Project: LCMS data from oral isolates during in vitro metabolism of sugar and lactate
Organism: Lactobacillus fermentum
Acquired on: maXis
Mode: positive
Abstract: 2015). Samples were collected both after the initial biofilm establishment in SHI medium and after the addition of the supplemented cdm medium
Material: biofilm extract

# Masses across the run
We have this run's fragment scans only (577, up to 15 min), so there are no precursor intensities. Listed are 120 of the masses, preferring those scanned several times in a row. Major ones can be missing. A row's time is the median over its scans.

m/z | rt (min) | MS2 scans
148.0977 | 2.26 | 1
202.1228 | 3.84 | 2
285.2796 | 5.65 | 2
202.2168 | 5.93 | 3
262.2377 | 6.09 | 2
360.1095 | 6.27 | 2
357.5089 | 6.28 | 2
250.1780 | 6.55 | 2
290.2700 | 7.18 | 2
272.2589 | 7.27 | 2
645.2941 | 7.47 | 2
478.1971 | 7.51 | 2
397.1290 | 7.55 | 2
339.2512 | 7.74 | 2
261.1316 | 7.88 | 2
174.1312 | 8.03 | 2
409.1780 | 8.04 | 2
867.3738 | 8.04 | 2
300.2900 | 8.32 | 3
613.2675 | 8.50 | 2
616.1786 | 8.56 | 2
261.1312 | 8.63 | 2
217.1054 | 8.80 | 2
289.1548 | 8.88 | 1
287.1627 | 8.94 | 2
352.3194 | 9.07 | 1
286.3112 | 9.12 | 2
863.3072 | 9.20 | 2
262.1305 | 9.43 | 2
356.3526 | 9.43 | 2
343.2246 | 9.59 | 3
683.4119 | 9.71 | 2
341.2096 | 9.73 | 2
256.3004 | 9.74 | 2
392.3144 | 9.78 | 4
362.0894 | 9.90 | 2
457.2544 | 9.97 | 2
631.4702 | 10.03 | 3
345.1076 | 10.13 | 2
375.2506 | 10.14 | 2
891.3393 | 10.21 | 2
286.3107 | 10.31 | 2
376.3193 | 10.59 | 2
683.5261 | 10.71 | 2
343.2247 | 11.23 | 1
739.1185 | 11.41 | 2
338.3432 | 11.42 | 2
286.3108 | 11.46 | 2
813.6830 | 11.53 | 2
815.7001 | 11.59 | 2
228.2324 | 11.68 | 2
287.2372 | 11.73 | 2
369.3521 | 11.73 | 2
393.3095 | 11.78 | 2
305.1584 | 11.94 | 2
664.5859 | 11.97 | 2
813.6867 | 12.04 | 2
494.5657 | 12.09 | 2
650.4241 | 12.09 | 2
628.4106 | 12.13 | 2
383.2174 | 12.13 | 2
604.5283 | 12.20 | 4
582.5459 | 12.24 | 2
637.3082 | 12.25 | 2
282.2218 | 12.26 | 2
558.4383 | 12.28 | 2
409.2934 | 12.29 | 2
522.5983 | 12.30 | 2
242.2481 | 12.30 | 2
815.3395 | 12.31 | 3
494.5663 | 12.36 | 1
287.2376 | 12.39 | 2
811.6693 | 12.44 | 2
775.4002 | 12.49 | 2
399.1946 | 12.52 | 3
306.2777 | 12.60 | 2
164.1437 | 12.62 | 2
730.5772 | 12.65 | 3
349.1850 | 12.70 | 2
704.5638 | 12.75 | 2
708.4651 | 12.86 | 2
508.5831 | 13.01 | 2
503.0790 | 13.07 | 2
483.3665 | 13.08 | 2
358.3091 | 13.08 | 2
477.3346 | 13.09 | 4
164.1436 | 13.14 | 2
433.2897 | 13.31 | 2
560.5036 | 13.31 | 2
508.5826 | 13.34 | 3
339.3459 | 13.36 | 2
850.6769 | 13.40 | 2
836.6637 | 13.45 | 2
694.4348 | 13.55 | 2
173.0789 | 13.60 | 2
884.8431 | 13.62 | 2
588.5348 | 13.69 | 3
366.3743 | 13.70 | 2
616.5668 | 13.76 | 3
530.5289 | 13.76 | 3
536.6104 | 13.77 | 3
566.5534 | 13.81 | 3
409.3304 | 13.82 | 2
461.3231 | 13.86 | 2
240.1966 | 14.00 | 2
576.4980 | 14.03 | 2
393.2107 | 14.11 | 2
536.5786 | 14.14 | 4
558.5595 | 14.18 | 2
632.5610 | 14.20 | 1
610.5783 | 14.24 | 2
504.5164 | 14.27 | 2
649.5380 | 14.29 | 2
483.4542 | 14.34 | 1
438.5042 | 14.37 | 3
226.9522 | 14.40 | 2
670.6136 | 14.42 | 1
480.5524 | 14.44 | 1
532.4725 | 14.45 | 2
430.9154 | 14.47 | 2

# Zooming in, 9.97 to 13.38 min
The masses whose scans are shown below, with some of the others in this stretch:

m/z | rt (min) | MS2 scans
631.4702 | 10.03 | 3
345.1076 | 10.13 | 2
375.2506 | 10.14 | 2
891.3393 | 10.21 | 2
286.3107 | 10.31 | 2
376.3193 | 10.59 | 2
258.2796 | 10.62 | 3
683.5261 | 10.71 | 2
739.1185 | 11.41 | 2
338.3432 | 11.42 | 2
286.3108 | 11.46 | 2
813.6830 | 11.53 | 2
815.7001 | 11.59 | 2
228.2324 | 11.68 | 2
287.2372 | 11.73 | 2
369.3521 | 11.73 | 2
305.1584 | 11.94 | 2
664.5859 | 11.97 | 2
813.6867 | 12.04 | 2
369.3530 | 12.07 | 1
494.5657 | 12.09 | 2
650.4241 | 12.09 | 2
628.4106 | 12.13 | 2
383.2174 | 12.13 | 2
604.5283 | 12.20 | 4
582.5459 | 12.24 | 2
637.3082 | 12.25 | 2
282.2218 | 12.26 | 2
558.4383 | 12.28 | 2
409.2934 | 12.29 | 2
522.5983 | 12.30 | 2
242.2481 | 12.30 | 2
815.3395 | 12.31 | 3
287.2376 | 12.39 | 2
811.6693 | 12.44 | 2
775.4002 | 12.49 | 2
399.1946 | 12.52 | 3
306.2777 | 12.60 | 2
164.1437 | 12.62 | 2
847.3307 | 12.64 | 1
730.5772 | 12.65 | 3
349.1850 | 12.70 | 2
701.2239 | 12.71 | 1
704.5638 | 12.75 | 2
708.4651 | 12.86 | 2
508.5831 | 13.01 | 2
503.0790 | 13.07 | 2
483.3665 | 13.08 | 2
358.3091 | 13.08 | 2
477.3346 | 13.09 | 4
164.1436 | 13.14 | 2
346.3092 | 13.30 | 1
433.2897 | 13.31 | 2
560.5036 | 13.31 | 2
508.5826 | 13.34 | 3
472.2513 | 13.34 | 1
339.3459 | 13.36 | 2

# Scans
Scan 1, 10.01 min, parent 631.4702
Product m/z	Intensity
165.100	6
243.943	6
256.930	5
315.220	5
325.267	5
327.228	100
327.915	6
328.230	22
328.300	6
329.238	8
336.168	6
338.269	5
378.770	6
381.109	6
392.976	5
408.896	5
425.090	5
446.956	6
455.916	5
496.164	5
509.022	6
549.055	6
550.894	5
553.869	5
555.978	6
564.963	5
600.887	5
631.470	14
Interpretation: Ion formula probably C40H64NaO4+. A better scan would help confirm this.
Peaks:
  325.267 = C18H38NaO3+
  631.470 = C40H64NaO4+ precursor

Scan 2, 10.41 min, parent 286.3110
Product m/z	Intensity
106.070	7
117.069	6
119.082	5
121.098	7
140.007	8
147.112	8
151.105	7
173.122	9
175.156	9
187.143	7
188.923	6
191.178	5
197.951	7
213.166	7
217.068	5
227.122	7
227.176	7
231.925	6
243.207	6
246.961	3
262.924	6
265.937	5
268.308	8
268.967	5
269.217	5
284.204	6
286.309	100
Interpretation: Ion formula probably C18H40NO+. A better scan would help confirm this.

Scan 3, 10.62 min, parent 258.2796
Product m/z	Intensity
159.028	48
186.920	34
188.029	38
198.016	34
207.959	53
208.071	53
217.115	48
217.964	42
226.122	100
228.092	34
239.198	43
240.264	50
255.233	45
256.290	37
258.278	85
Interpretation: Ion formula probably C16H36NO+. May be an in-source fragment. Much of the strong signal is not assigned to this ion.

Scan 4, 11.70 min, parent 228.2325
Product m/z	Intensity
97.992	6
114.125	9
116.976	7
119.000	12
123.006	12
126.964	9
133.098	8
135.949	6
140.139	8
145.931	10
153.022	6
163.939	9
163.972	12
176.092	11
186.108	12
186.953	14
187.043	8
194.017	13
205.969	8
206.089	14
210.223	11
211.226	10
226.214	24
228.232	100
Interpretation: Ion formula probably C14H30NO+. Much of the strong signal is not assigned to this ion.

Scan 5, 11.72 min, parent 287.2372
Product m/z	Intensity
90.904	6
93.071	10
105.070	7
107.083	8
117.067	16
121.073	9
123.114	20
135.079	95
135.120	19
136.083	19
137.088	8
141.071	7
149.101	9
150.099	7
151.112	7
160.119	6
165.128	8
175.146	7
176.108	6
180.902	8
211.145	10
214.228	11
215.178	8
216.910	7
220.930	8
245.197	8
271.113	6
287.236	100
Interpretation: C20H31O+; most likely C20H30O as [M+H]+. No structure assigned.
Peaks:
  93.071 = C7H9+ (loss of C13H22O)
  105.070 = C8H9+ (loss of C12H22O)
  135.079 = C9H11O+ (loss of C11H20)
  141.071 = C11H9+
  151.112 = C10H15O+ (loss of C10H16)
  165.128 = C11H17O+ (loss of C9H14)
  175.146 = C13H19+ (loss of C7H12O)
  215.178 = C16H23+ (loss of C4H8O)
  287.236 = C20H31O+ precursor

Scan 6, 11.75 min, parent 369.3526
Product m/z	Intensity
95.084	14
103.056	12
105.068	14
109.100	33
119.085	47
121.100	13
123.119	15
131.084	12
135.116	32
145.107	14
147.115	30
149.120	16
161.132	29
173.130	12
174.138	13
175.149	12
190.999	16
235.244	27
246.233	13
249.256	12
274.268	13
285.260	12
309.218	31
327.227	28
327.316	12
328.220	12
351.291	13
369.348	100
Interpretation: Ion formula C27H45+; adduct and structure open. A better scan would help confirm this.
Peaks:
  95.084 = C7H11+
  103.056 = C8H7+
  105.068 = C8H9+
  109.100 = C8H13+
  119.085 = C9H11+
  121.100 = C9H13+
  131.084 = C10H11+
  135.116 = C10H15+
  147.115 = C11H15+
  161.132 = C12H17+
  175.149 = C13H19+ (loss of C14H26)
  235.244 = C17H31+ (loss of C10H14)
  249.256 = C18H33+ (loss of C9H12)
  285.260 = C21H33+ (loss of C6H12)
  369.348 = C27H45+ precursor

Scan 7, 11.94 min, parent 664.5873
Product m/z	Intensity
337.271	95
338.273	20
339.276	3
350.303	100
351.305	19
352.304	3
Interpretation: Tentatively the lipid Cer 39:0;O4 (C39H79NO5, [M+Na]+).

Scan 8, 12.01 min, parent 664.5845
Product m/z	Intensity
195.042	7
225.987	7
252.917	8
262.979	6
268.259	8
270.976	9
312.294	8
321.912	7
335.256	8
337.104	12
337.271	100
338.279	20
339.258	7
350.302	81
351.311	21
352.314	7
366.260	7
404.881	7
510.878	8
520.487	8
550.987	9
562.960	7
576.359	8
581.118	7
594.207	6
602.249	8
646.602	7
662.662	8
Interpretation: Ion formula probably C41H78NO5+. A better scan would help confirm this.
Peaks:
  335.256 = C21H35O3+
  337.271 = C21H37O3+
  350.302 = C22H40NO2+
  366.260 = C21H36NO4+

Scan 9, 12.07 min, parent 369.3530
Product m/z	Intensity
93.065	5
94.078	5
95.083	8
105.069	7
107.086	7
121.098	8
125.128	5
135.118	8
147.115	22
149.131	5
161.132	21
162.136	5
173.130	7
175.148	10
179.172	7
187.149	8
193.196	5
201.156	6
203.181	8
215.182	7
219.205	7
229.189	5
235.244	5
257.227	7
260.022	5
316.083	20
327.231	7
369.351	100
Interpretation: Ion formula probably C27H45+.

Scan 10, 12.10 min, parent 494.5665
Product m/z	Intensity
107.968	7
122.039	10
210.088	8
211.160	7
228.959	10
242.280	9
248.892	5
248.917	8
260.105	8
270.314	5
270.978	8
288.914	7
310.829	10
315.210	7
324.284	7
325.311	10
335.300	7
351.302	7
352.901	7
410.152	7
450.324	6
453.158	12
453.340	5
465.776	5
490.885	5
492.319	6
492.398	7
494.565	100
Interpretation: Ion formula probably C34H72N+. A better scan would help confirm this.

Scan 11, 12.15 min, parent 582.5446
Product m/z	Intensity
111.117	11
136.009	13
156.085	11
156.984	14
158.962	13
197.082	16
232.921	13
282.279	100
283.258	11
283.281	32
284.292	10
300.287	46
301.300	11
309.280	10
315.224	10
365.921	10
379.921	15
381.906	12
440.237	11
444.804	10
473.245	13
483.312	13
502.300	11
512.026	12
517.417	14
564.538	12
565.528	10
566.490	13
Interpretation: Tentatively the lipid Cer 36:1;O3 (C36H71NO4, [M+H]+). Much of the strong signal is not assigned to this ion.

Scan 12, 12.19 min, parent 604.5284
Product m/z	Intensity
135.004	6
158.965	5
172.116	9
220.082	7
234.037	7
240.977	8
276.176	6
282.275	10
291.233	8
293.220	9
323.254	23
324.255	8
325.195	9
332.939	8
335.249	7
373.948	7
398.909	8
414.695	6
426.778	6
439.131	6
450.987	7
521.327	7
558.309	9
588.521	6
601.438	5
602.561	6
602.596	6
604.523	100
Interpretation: Appears at about the same time as scan 11, and together they fit one molecule, C36H71NO4, as [M+H]+ there and [M+Na]+ here. So this ion is probably C36H71NNaO4+.

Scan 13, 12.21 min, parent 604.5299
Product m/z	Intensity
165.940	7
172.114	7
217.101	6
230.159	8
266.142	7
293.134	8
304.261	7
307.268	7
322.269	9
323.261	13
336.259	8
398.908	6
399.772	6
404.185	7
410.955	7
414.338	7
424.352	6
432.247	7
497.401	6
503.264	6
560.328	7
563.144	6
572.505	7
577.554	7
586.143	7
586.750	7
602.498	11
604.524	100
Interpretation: Comes out with scan 11, and together they fit one molecule, C36H71NO4, as [M+H]+ there and [M+Na]+ here. The ion is then C36H71NNaO4+.

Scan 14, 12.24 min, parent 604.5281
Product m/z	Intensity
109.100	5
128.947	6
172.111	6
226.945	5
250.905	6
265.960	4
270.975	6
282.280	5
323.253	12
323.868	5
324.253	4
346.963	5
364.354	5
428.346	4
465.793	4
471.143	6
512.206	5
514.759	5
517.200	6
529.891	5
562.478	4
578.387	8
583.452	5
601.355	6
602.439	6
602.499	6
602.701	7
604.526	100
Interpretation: Appears at about the same time as scan 11, and together they fit one molecule, C36H71NO4, as [M+H]+ there and [M+Na]+ here. So this ion is probably C36H71NNaO4+.

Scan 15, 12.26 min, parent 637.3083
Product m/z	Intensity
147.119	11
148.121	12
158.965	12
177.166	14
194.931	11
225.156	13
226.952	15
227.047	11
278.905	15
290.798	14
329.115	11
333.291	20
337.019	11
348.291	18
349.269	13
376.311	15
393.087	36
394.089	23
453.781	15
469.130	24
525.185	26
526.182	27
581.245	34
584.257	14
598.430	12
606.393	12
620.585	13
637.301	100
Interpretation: Ion formula probably C33H51O8P2+. A better scan would help confirm this.

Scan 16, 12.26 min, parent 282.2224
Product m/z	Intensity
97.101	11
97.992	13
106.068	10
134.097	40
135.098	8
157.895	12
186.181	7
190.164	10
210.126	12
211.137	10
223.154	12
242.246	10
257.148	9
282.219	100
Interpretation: Ion formula probably C20H28N+. A better scan would help confirm this.

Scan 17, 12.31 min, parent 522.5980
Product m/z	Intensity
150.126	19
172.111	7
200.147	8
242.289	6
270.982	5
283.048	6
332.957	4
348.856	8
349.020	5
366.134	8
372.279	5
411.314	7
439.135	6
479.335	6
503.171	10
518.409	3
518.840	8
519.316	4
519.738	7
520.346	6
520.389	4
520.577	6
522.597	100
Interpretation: Ion formula probably C36H76N+. A better scan would help confirm this.

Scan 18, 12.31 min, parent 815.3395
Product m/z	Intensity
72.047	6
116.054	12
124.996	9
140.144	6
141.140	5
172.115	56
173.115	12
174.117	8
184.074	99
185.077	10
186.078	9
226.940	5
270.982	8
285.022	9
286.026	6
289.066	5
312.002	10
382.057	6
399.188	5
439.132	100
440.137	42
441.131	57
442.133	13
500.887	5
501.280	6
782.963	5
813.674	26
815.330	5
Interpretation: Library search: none. No formula scored well. Small ions: 141.140 C8H17N2+, 140.144 C9H18N+.

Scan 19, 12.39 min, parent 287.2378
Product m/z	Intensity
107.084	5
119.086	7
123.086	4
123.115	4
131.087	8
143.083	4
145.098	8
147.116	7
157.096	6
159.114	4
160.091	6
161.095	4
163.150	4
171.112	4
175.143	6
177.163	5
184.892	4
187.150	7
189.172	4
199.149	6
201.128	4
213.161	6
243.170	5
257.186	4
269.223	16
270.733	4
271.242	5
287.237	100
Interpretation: Ion formula C20H31O+; adduct and structure open.

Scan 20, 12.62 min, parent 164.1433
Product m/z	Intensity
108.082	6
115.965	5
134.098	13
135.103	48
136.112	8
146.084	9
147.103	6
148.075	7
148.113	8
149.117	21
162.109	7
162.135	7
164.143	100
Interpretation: Ion formula C11H18N+; adduct and structure open. A better scan would help confirm this.

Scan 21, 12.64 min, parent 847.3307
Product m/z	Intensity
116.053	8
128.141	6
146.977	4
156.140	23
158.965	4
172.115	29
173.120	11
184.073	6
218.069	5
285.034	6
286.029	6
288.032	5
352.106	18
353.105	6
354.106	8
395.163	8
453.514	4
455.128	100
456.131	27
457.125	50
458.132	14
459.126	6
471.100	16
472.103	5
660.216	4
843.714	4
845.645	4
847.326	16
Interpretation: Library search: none. No formula scored well. Small ions: 156.140 C9H18NO+, 128.141 C8H18N+.

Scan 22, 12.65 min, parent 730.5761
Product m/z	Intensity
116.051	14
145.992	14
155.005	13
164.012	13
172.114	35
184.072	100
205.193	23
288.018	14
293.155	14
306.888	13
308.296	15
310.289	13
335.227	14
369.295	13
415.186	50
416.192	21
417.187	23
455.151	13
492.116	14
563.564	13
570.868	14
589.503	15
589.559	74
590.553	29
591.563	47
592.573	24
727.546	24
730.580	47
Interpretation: Ion formula probably C41H81NO7P+. Likely class: Glycerophospholipids.
Peaks:
  184.072 = C5H15NO4P+
  205.193 = C15H25+
  293.155 = C20H21O2+
  308.296 = C20H38NO+
  589.559 = C39H73O3+ (loss of C2H8NO4P)
  730.580 = C41H81NO7P+ precursor

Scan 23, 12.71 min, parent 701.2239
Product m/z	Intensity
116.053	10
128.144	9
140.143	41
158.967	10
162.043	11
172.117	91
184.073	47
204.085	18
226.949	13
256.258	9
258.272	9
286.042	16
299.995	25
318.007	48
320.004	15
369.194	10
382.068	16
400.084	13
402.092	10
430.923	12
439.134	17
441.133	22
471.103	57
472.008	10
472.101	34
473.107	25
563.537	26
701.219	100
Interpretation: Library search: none. No formula scored well. Small ions: 140.143 C9H18N+, 128.144 C8H18N+.

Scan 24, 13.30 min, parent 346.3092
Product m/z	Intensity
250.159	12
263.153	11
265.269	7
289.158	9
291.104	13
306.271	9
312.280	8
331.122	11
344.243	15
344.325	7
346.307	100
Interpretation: Ion formula probably C21H41NNaO+. This ion alone may not settle the call.

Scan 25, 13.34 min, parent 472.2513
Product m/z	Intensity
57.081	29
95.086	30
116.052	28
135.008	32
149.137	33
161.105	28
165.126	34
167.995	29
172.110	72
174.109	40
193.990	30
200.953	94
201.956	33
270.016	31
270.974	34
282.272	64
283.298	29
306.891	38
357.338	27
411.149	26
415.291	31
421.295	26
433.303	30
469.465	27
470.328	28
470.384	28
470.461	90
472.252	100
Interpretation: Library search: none. No formula scored well. Small ions: 149.137 C5H17N4O+, 95.086 C7H11+.

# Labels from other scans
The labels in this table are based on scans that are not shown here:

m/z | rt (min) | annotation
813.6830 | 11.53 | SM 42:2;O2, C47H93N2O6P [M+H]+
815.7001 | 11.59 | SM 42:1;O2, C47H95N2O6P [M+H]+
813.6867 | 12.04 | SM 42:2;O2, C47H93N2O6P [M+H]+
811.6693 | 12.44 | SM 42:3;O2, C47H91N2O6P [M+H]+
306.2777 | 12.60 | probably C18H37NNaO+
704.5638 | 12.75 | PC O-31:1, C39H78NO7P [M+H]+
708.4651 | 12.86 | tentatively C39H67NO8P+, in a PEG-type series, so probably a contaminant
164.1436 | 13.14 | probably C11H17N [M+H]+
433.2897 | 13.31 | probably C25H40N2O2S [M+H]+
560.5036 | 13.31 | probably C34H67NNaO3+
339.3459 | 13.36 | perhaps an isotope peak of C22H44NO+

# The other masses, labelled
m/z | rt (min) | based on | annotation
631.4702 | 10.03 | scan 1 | tentatively C40H64NaO4+
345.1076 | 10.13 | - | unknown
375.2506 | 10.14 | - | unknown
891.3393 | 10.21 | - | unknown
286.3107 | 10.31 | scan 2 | tentatively C18H40NO+
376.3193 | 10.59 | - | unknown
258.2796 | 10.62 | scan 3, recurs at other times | tentatively C16H36NO+ (the spectrum may be mixed) (perhaps background, or a peak's tail)
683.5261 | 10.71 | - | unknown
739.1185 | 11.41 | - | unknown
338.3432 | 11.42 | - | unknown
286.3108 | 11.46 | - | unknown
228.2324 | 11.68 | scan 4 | tentatively C14H30NO+ (the spectrum may be mixed)
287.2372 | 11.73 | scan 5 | probably C20H30O [M+H]+
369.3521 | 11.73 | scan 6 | probably C27H45+
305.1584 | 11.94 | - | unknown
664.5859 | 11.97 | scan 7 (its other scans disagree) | tentatively Cer 39:0;O4, C39H79NO5 [M+Na]+
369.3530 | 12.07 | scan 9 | tentatively C27H45+
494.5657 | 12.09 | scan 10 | tentatively C34H72N+
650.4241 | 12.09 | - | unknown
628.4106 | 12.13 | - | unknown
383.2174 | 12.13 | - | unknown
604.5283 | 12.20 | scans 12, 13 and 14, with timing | probably [M+Na]+ of the molecule that gives 582.5459 (tentatively Cer 36:1;O3)
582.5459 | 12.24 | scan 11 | tentatively Cer 36:1;O3, C36H71NO4 [M+H]+ (the spectrum may be mixed)
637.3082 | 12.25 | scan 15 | tentatively C33H51O8P2+
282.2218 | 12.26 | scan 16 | tentatively C20H28N+
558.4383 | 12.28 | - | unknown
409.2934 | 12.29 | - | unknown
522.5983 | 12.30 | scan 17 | tentatively C36H76N+
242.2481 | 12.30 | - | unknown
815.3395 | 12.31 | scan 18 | unknown
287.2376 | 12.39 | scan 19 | probably C20H31O+
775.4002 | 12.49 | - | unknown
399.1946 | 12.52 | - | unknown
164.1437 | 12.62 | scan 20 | probably C11H18N+
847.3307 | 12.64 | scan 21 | unknown
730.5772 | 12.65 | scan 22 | tentatively C41H81NO7P+
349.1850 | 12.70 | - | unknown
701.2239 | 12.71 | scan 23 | unknown
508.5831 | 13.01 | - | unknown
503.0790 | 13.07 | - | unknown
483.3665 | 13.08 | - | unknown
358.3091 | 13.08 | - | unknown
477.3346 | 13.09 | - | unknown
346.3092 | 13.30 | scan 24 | tentatively C21H41NNaO+
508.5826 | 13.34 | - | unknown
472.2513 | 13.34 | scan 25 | unknown

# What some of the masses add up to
- At 12.24 min, 2 masses probably come from one molecule, tentatively Cer 36:1;O3 (C36H71NO4): 582.5459 [M+H]+ and 604.5283 [M+Na]+.